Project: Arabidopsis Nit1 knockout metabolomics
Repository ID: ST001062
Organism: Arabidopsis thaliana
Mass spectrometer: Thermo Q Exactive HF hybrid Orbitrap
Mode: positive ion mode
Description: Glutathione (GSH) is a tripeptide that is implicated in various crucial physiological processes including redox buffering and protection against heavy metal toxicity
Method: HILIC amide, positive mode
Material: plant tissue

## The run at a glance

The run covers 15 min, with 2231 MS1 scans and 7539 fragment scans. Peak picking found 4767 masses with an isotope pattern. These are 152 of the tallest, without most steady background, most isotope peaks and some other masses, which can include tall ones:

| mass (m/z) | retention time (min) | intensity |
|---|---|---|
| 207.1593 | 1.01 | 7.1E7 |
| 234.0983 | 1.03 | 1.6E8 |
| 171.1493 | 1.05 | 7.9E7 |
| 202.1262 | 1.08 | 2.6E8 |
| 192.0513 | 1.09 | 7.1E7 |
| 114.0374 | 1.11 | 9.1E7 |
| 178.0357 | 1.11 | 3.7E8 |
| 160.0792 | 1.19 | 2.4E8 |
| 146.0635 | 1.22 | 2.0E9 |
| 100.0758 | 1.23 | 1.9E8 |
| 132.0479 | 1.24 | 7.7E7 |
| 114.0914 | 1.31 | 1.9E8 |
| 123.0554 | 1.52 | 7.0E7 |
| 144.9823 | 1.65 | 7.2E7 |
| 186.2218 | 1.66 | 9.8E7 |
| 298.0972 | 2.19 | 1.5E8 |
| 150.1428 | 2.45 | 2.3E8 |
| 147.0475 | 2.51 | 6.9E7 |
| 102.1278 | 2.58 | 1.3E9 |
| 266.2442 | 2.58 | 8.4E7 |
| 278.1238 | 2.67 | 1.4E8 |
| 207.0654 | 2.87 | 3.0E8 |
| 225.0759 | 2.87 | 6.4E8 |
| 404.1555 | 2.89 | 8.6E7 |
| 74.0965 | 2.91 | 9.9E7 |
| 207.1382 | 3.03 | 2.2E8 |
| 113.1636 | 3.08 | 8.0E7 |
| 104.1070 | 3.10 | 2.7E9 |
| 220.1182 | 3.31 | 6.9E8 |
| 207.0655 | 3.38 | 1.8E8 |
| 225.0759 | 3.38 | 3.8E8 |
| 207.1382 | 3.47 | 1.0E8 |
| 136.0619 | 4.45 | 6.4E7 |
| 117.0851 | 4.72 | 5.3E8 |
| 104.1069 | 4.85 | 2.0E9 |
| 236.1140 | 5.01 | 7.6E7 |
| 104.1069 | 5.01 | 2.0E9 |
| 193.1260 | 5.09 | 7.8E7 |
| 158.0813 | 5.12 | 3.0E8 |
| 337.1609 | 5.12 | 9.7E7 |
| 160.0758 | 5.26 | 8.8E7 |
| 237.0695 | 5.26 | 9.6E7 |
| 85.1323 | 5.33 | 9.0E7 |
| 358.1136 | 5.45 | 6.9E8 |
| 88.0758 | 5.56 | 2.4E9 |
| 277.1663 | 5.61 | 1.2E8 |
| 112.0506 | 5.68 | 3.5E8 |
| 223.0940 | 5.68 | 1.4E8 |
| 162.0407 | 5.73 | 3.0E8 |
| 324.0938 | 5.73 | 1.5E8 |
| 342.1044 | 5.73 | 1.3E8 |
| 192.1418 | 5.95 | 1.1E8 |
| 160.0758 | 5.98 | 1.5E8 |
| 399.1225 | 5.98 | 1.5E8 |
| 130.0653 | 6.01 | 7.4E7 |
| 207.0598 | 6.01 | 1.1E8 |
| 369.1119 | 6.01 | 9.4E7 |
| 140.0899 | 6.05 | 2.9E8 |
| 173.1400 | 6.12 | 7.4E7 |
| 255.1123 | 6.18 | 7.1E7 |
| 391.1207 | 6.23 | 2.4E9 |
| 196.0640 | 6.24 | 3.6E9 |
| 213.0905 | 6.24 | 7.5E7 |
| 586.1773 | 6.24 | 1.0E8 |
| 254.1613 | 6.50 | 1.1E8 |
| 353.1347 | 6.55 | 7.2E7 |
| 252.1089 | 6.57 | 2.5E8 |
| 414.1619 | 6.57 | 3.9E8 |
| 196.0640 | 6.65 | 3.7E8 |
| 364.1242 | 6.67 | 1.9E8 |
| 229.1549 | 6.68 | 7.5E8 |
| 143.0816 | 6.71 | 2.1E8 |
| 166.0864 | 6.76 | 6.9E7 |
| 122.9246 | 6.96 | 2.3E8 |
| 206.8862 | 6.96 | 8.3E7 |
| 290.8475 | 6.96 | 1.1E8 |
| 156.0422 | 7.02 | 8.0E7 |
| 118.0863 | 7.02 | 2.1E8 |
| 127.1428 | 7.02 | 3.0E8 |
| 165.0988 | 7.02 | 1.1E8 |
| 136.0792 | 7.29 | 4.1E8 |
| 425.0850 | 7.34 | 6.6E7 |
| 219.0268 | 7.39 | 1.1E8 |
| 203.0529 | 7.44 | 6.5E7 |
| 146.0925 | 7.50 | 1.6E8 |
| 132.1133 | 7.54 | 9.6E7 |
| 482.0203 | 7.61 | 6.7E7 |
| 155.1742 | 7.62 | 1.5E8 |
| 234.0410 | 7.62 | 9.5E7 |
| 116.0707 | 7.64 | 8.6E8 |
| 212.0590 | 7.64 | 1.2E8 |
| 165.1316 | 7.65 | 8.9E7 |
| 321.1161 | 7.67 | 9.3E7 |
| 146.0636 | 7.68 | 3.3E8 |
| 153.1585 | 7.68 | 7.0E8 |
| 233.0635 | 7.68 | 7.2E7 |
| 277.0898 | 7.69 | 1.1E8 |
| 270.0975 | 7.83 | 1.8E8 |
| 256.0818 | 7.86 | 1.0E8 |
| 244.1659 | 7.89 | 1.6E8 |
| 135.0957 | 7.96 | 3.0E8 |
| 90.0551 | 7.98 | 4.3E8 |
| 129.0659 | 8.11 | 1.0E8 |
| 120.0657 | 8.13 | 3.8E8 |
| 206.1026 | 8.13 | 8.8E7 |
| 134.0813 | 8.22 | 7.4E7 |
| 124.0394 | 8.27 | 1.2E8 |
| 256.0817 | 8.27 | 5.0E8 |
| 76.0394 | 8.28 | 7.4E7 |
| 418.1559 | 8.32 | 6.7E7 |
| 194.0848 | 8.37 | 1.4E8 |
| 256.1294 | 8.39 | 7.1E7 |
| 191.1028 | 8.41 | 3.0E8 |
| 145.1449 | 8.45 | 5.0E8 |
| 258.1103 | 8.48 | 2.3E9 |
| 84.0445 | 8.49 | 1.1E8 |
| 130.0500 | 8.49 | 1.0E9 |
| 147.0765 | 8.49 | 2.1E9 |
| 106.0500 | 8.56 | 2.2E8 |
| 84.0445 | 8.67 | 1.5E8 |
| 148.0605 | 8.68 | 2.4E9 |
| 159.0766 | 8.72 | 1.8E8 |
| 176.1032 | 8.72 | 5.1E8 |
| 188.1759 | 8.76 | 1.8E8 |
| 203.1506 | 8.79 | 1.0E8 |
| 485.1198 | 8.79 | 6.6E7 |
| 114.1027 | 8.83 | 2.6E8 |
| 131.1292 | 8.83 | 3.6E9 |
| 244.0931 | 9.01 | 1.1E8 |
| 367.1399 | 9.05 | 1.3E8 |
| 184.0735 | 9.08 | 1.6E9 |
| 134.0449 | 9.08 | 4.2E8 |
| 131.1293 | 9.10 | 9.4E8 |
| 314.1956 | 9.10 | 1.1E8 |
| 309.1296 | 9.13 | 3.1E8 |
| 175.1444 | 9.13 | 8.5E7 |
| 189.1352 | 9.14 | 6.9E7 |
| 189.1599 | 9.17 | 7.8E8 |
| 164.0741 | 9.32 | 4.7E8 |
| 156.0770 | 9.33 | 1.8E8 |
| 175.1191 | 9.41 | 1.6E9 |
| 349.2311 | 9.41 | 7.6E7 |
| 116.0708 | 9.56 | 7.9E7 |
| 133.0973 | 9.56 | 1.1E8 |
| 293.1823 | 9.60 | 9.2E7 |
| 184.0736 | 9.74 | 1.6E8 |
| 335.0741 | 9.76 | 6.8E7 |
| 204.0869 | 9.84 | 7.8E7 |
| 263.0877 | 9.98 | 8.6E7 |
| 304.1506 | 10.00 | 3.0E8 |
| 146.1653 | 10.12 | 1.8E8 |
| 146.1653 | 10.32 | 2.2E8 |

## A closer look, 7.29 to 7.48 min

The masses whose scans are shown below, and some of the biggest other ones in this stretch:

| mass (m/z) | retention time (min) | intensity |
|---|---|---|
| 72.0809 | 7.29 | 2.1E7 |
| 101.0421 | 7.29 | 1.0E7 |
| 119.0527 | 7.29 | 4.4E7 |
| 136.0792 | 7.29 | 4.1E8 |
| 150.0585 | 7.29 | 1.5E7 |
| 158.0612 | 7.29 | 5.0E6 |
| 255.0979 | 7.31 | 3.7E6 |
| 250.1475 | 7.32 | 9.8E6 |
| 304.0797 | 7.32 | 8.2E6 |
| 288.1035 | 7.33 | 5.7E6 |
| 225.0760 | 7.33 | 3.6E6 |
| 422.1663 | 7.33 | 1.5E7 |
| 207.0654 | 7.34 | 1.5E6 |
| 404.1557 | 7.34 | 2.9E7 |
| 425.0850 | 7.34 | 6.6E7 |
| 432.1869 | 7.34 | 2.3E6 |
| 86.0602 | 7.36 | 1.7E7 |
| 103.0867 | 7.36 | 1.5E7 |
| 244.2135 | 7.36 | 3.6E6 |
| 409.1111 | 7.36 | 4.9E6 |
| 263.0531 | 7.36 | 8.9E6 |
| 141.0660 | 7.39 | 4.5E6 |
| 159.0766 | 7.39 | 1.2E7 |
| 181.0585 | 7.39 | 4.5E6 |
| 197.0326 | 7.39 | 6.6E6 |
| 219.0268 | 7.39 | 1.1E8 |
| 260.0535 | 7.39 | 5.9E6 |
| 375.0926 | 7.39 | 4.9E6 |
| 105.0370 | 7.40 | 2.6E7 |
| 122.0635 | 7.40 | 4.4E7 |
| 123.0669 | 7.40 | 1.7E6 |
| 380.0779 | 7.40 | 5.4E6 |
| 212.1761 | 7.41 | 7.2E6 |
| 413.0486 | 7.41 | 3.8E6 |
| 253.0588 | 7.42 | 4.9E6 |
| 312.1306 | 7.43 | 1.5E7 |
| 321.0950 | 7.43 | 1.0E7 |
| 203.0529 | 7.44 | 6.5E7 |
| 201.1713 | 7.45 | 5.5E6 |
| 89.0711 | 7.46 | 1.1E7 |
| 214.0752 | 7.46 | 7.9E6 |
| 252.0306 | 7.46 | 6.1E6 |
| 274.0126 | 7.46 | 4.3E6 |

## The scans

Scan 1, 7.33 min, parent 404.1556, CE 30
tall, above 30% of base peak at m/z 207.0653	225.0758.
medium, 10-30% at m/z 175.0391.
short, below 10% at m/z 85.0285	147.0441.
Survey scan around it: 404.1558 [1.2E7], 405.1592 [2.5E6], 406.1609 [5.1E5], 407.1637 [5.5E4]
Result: [M+NH4]+ of C17H22O10; a weak lead is Sinapic acid O-glucoside, COc1cc(C=CC(=O)O)cc(OC)c1OC1OC(CO)C(O)C(O)C1O or something close to it. (p = 0.52). Class: Organooxygen compounds.
Peaks:
  175.0391: C10H7O3+
  207.0653: C11H11O4+
  225.0758: C11H13O5+
Ranked candidates for C17H22O10 [M+NH4]+:
  Sinapic acid O-glucoside, COc1cc(C=CC(=O)O)cc(OC)c1OC1OC(CO)C(O)C(O)C1O (0.26)
  Sinapoylhexoside, COc1cc(C=CC(=O)OC2OC(CO)C(O)C(O)C2O)cc(OC)c1O (0.26)
  something else (0.48)

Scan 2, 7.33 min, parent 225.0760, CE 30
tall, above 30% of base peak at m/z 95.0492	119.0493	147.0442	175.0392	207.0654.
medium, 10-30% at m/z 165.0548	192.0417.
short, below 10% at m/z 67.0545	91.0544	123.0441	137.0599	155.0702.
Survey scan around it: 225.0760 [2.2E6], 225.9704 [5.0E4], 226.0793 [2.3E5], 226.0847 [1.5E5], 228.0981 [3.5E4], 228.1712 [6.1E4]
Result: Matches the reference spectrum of Sinapic acid. Formula C11H12O5, ion [M+H]+, structure COc1cc(C=CC(=O)O)cc(OC)c1O.
Peaks:
  91.0544: C7H7+ benzyl/tropylium
  95.0492: C6H7O+
  119.0493: C8H7O+
  123.0441: C7H7O2+
  147.0442: C9H7O2+ coumaroyl acylium
  155.0702: C8H11O3+ from *c1cc(OC)c(O)c(OC)c1
  175.0392: C10H7O3+
  192.0417: C10H8O4+•
  207.0654: C11H11O4+

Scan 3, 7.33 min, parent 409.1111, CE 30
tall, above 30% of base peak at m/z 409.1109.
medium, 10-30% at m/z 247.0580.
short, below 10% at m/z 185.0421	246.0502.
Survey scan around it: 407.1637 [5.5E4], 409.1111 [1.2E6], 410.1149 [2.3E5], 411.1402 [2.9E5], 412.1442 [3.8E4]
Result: Appears at about the same time as scan 1, and together they fit one molecule, C17H22O10, as [M+NH4]+ there and [M+Na]+ here. The ion is then C17H22NaO10+.
Peaks:
  185.0421: C6H10NaO5+
  246.0502: C11H11NaO5+•
  247.0580: C11H12NaO5+
  409.1109: precursor
Ranked candidates for C17H22O10 [M+Na]+:
  Sinapic acid O-glucoside, COc1cc(C=CC(=O)O)cc(OC)c1OC1OC(CO)C(O)C(O)C1O (0.48)
  Sinapoylhexoside, COc1cc(C=CC(=O)OC2OC(CO)C(O)C(O)C2O)cc(OC)c1O (0.03)
  something else (0.49)

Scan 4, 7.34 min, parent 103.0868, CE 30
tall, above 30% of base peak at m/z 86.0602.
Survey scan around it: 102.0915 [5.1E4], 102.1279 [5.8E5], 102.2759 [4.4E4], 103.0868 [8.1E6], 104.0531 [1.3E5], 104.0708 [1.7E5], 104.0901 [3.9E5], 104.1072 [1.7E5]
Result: [M+H]+ of C4H10N2O, probably Gabamide, NCCCC(N)=O. (p = 0.79). Class: Carboxylic acids and derivatives.
Peaks:
  86.0602: C4H8NO+
Ranked candidates for C4H10N2O [M+H]+:
  Gabamide, NCCCC(N)=O (0.79)
  something else (0.21)

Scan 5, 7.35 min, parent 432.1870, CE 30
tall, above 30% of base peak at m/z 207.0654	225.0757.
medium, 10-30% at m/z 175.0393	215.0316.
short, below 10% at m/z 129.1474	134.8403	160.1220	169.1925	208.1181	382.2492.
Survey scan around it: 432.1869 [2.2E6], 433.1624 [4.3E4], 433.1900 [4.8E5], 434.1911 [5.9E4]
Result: Likely formula C19H26O10 ([M+NH4]+, ion C19H30NO10+). (p = 0.94).
Peaks:
  175.0393: C10H7O3+
  207.0654: C11H11O4+
  208.1181: C8H18NO5+
  225.0757: C11H13O5+
Ranked candidates for C19H26O10 [M+NH4]+:
  CCOC1OC(COC(=O)C=Cc2cc(OC)c(O)c(OC)c2)C(O)C(O)C1O (in silico) (0.13)
  CCOC1OC(CO)C(O)C(O)C1OC(=O)C=Cc1cc(OC)c(O)c(OC)c1 (0.05)
  something else (0.82)

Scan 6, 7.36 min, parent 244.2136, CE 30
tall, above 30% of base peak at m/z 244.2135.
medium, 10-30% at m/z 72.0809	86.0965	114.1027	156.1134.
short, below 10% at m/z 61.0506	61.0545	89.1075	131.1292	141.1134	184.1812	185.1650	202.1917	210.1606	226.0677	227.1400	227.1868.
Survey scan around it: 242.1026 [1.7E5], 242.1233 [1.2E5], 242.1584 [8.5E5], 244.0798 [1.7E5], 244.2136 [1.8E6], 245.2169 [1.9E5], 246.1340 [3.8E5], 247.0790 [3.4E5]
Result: Likely formula C11H25N5O ([M+H]+, ion C11H26N5O+). (p = 0.99). Class: Carboxylic acids and derivatives.
Peaks:
  72.0809: C4H10N+
  86.0965: C5H12N+
  114.1027: C5H12N3+
  131.1292: C5H15N4+
  156.1134: C7H14N3O+
  185.1650: C10H21N2O+
  202.1917: C10H24N3O+
  227.1868: C11H23N4O+
  244.2135: precursor

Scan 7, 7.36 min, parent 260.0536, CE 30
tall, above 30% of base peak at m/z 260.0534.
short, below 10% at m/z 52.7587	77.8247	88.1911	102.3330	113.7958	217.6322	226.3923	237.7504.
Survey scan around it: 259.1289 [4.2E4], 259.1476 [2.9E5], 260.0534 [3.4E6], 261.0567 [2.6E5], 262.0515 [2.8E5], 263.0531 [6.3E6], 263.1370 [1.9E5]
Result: Best ion formula, uncertain: C6H15NO8P+. A better scan would help confirm this.

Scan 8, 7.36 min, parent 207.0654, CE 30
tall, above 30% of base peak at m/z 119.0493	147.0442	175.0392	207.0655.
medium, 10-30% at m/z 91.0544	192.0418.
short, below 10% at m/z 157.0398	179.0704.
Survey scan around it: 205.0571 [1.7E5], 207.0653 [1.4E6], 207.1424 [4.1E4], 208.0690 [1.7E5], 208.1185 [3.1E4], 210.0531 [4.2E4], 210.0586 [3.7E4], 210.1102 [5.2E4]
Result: The ion is C11H11O4+. (p = 1.00). Class: Cinnamic acids and derivatives. Possibly formed in the source.
Peaks:
  91.0544: C7H7+
  119.0493: C8H7O+
  147.0442: C9H7O2+
  175.0392: C10H7O3+
  179.0704: C10H11O3+
  192.0418: C10H8O4+•
  207.0655: precursor

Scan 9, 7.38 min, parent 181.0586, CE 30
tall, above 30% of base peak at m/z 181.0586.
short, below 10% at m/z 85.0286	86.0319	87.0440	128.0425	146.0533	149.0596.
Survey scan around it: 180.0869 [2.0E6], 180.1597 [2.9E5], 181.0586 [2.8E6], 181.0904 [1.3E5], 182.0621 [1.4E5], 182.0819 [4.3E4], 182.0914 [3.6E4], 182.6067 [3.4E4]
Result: The ion is C6H10N2NaO3+. This ion alone may not settle the call.

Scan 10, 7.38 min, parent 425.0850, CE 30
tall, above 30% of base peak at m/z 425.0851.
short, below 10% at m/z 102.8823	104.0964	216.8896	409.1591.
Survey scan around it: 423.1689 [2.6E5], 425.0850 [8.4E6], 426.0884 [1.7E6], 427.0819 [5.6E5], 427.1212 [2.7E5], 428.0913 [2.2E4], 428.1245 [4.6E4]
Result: Elutes with scan 1, and the two masses fit one molecule, C17H22O10, as [M+NH4]+ there and [M+K]+ here. The ion is then C17H22KO10+.

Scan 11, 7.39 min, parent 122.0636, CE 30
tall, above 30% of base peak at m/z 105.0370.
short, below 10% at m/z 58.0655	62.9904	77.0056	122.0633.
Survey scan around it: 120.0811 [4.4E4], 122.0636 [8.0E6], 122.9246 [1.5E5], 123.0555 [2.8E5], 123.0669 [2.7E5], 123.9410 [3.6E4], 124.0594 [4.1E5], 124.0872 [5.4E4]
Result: The ion is C4H12NOS+. (p = 1.00).
Peaks:
  58.0655: C3H8N+
  62.9904: CH3OS+
  77.0056: C2H5OS+
  105.0370: C4H9OS+
  122.0633: precursor

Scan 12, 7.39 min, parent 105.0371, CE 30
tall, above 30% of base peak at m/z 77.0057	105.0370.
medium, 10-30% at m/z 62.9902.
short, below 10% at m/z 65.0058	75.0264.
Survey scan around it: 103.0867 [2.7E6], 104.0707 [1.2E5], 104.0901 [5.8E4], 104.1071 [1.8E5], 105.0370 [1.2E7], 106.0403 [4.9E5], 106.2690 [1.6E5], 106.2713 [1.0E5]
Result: Comes out with scan 11, whose fragments include this mass, so it may be a piece broken off in the ion source. From this scan alone: Likely formula C4H8OS ([M+H]+, ion C4H9OS+). (p = 0.89).
Peaks:
  62.9902: CH3OS+
  75.0264: C3H7S+
  77.0057: C2H5OS+
  105.0370: precursor
Ranked candidates for C4H8OS [M+H]+:
  tetrahydrothiophene 1-oxide, O=S1CCCC1 (0.38)
  something else (0.62)

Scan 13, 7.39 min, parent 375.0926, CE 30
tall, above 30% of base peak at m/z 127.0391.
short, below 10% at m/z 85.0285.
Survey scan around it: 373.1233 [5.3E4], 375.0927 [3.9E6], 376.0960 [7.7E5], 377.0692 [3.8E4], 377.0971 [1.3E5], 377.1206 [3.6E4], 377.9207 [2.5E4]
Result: Likely formula C15H18O11 ([M+H]+, ion C15H19O11+). (p = 0.99).
Peaks:
  127.0391: C6H7O3+
Ranked candidates for C15H18O11 [M+H]+:
  Cc1occc(=O)c1OC1OC(COC(=O)CC(=O)O)C(O)C(O)C1O (in silico) (0.20)
  something else (0.80)

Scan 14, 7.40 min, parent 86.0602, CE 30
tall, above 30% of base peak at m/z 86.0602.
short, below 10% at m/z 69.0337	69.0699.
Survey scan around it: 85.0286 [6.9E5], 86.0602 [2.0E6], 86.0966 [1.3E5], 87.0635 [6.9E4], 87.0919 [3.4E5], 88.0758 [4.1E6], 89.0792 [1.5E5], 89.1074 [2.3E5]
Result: Appears at about the same time as scan 4, and the two masses fit one molecule, C4H10N2O, as [M+H]+ there and [M+H-NH3]+ here. So this ion is probably C4H8NO+.
Peaks:
  69.0337: C4H5O+
  86.0602: precursor

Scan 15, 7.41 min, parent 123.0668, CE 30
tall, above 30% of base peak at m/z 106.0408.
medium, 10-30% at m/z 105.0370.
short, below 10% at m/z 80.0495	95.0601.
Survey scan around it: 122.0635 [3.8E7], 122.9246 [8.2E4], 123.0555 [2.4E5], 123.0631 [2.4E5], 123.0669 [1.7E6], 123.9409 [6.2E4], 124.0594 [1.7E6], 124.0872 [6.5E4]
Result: The ion is C4H12NOS+. The selected precursor is its M+1 isotope peak.

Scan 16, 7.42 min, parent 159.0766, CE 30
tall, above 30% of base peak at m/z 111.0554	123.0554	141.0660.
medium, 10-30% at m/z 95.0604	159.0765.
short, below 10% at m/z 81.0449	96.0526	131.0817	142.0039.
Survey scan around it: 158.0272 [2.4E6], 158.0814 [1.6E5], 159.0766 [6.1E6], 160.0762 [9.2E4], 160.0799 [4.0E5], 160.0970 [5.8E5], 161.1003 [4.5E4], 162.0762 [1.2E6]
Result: Appears at about the same time as scan 9, and the two masses fit one molecule, C6H10N2O3, as [M+Na]+ there and [M+H]+ here. [M+H]+ of C6H10N2O3, probably 1-(1H-imidazol-4-yl)propane-1,2,3-triol, OCC(O)C(O)c1c[nH]cn1. (p = 0.75). Class: Azoles.
Peaks:
  81.0449: C4H5N2+
  95.0604: C5H7N2+
  111.0554: C5H7N2O+
  123.0554: C6H7N2O+
  131.0817: C5H11N2O2+
  141.0660: C6H9N2O2+
  159.0765: precursor
Ranked candidates for C6H10N2O3 [M+H]+:
  1-(1H-imidazol-4-yl)propane-1,2,3-triol, OCC(O)C(O)c1c[nH]cn1 (0.75)
  something else (0.25)

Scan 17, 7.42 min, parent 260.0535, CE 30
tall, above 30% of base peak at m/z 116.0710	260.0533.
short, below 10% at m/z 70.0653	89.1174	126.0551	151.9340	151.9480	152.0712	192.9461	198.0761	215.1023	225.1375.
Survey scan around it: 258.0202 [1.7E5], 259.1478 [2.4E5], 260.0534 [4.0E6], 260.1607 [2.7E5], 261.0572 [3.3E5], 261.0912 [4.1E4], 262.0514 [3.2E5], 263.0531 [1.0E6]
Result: Best ion formula, uncertain: C6H15NO8P+. A better scan would help confirm this. (p = 0.87).
Peaks:
  70.0653: C4H8N+
  116.0710: C5H10NO2+
  126.0551: C6H8NO2+
  260.0533: precursor

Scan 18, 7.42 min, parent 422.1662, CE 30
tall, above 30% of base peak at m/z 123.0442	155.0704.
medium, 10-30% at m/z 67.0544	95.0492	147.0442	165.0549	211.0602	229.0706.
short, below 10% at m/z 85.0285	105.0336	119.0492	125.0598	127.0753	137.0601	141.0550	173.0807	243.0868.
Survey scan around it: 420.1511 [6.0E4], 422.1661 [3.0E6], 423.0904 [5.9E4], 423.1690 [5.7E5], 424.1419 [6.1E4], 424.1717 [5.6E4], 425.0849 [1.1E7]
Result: Likely formula C17H24O11 ([M+NH4]+, ion C17H28NO11+). (p = 0.99).
Peaks:
  67.0544: C5H7+
  85.0285: C4H5O2+
  95.0492: C6H7O+
  105.0336: C7H5O+
  119.0492: C8H7O+
  123.0442: C7H7O2+
  125.0598: C7H9O2+
  137.0601: C8H9O2+
  141.0550: C7H9O3+
  147.0442: C9H7O2+
  155.0704: C8H11O3+
  165.0549: C9H9O3+
  173.0807: C8H13O4+
  211.0602: C10H11O5+
  229.0706: C10H13O6+
  243.0868: C11H15O6+

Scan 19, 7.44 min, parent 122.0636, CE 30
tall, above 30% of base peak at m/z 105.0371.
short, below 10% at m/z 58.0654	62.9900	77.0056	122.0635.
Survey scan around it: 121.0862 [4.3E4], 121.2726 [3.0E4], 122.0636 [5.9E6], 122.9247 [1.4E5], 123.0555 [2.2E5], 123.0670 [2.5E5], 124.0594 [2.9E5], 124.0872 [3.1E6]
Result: Elutes with scan 12, and together they fit one molecule, C4H8OS, as [M+H]+ there and [M+NH4]+ here. So this ion is probably C4H12NOS+.
Peaks:
  105.0371: C4H9OS+
  122.0635: precursor

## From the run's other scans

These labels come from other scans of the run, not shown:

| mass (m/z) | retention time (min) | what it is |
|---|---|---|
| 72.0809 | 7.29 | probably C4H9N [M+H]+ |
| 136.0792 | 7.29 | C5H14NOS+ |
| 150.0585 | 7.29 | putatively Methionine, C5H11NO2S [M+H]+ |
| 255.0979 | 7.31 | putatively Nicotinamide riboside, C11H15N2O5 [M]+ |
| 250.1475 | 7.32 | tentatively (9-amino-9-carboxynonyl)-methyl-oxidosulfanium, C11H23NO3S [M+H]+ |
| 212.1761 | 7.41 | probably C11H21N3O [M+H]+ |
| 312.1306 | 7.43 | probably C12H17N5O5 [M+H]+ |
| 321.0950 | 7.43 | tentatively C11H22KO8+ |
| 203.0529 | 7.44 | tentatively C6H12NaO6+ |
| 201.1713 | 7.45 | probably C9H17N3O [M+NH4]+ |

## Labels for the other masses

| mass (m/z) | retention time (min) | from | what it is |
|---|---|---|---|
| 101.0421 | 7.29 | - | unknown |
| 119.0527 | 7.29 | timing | probably [M+H-NH3]+ of the molecule that gives 136.0792 (C5H13NOS) |
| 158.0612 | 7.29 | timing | probably [M+Na]+ of the molecule that gives 136.0792 (C5H13NOS) |
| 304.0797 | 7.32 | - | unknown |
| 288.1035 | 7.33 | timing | probably [M+K]+ of the molecule that gives 250.1475 (C11H23NO3S) |
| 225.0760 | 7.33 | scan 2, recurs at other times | putatively Sinapic acid, C11H12O5 [M+H]+ (perhaps background, or a peak's tail) |
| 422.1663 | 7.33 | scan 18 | probably C17H24O11 [M+NH4]+ |
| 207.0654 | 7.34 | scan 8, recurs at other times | C11H11O4+ (perhaps background, or a peak's tail) |
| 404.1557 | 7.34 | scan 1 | tentatively Sinapic acid O-glucoside or an isomer, C17H22O10 [M+NH4]+ |
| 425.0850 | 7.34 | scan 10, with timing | probably [M+K]+ of the molecule that gives 404.1557 (tentatively Sinapic acid O-glucoside or an isomer) |
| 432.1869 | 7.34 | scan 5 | probably C19H26O10 [M+NH4]+ |
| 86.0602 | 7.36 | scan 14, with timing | probably [M+H-NH3]+ of the molecule that gives 103.0867 (likely Gabamide) |
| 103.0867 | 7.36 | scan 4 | likely Gabamide, C4H10N2O [M+H]+ |
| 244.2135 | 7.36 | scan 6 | probably C11H25N5O [M+H]+ |
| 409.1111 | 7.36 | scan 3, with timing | probably [M+Na]+ of the molecule that gives 404.1557 (tentatively Sinapic acid O-glucoside or an isomer) |
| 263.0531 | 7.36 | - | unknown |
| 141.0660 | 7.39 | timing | probably [M+H-H2O]+ of the molecule that gives 159.0766 (likely 1-(1H-imidazol-4-yl)propane-1,2,3-triol) |
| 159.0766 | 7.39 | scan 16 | likely 1-(1H-imidazol-4-yl)propane-1,2,3-triol, C6H10N2O3 [M+H]+ |
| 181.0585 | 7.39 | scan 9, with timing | probably [M+Na]+ of the molecule that gives 159.0766 (likely 1-(1H-imidazol-4-yl)propane-1,2,3-triol) |
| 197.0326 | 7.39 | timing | probably [M+K]+ of the molecule that gives 159.0766 (likely 1-(1H-imidazol-4-yl)propane-1,2,3-triol) |
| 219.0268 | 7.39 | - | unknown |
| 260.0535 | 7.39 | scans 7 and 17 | tentatively C6H15NO8P+ |
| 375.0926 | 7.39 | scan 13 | probably C15H18O11 [M+H]+ |
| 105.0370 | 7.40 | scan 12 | probably C4H8OS [M+H]+ |
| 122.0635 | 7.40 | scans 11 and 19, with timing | probably [M+NH4]+ of the molecule that gives 105.0370 (C4H8OS) |
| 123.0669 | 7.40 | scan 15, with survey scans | probably an isotope peak of 122.0635 |
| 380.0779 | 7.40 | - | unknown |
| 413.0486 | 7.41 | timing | probably [M+K]+ of the molecule that gives 375.0926 (C15H18O11) |
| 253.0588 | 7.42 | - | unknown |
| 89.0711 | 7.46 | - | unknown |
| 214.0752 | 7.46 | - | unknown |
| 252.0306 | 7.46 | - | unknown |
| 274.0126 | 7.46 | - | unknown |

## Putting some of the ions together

- At 7.29 min, 3 masses probably come from one molecule, C5H13NOS: 136.0792 [M+H]+, 158.0612 [M+Na]+ and 119.0527 [M+H-NH3]+.
- At 7.32 min, 2 masses probably come from one molecule, tentatively (9-amino-9-carboxynonyl)-methyl-oxidosulfanium (C11H23NO3S): 250.1475 [M+H]+ and 288.1035 [M+K]+.
- At 7.34 min, 3 masses probably come from one molecule, tentatively Sinapic acid O-glucoside or an isomer (C17H22O10): 404.1557 [M+NH4]+, 409.1111 [M+Na]+ and 425.0850 [M+K]+.
- At 7.36 min, 2 masses probably come from one molecule, likely Gabamide (C4H10N2O): 103.0867 [M+H]+ and 86.0602 [M+H-NH3]+.
- At 7.39 min, 4 masses probably come from one molecule, likely 1-(1H-imidazol-4-yl)propane-1,2,3-triol (C6H10N2O3): 159.0766 [M+H]+, 181.0585 [M+Na]+, 197.0326 [M+K]+ and 141.0660 [M+H-H2O]+.
- At 7.39 min, 2 masses probably come from one molecule, C15H18O11: 375.0926 [M+H]+ and 413.0486 [M+K]+.
- At 7.40 min, 2 masses probably come from one molecule, C4H8OS: 105.0370 [M+H]+ and 122.0635 [M+NH4]+.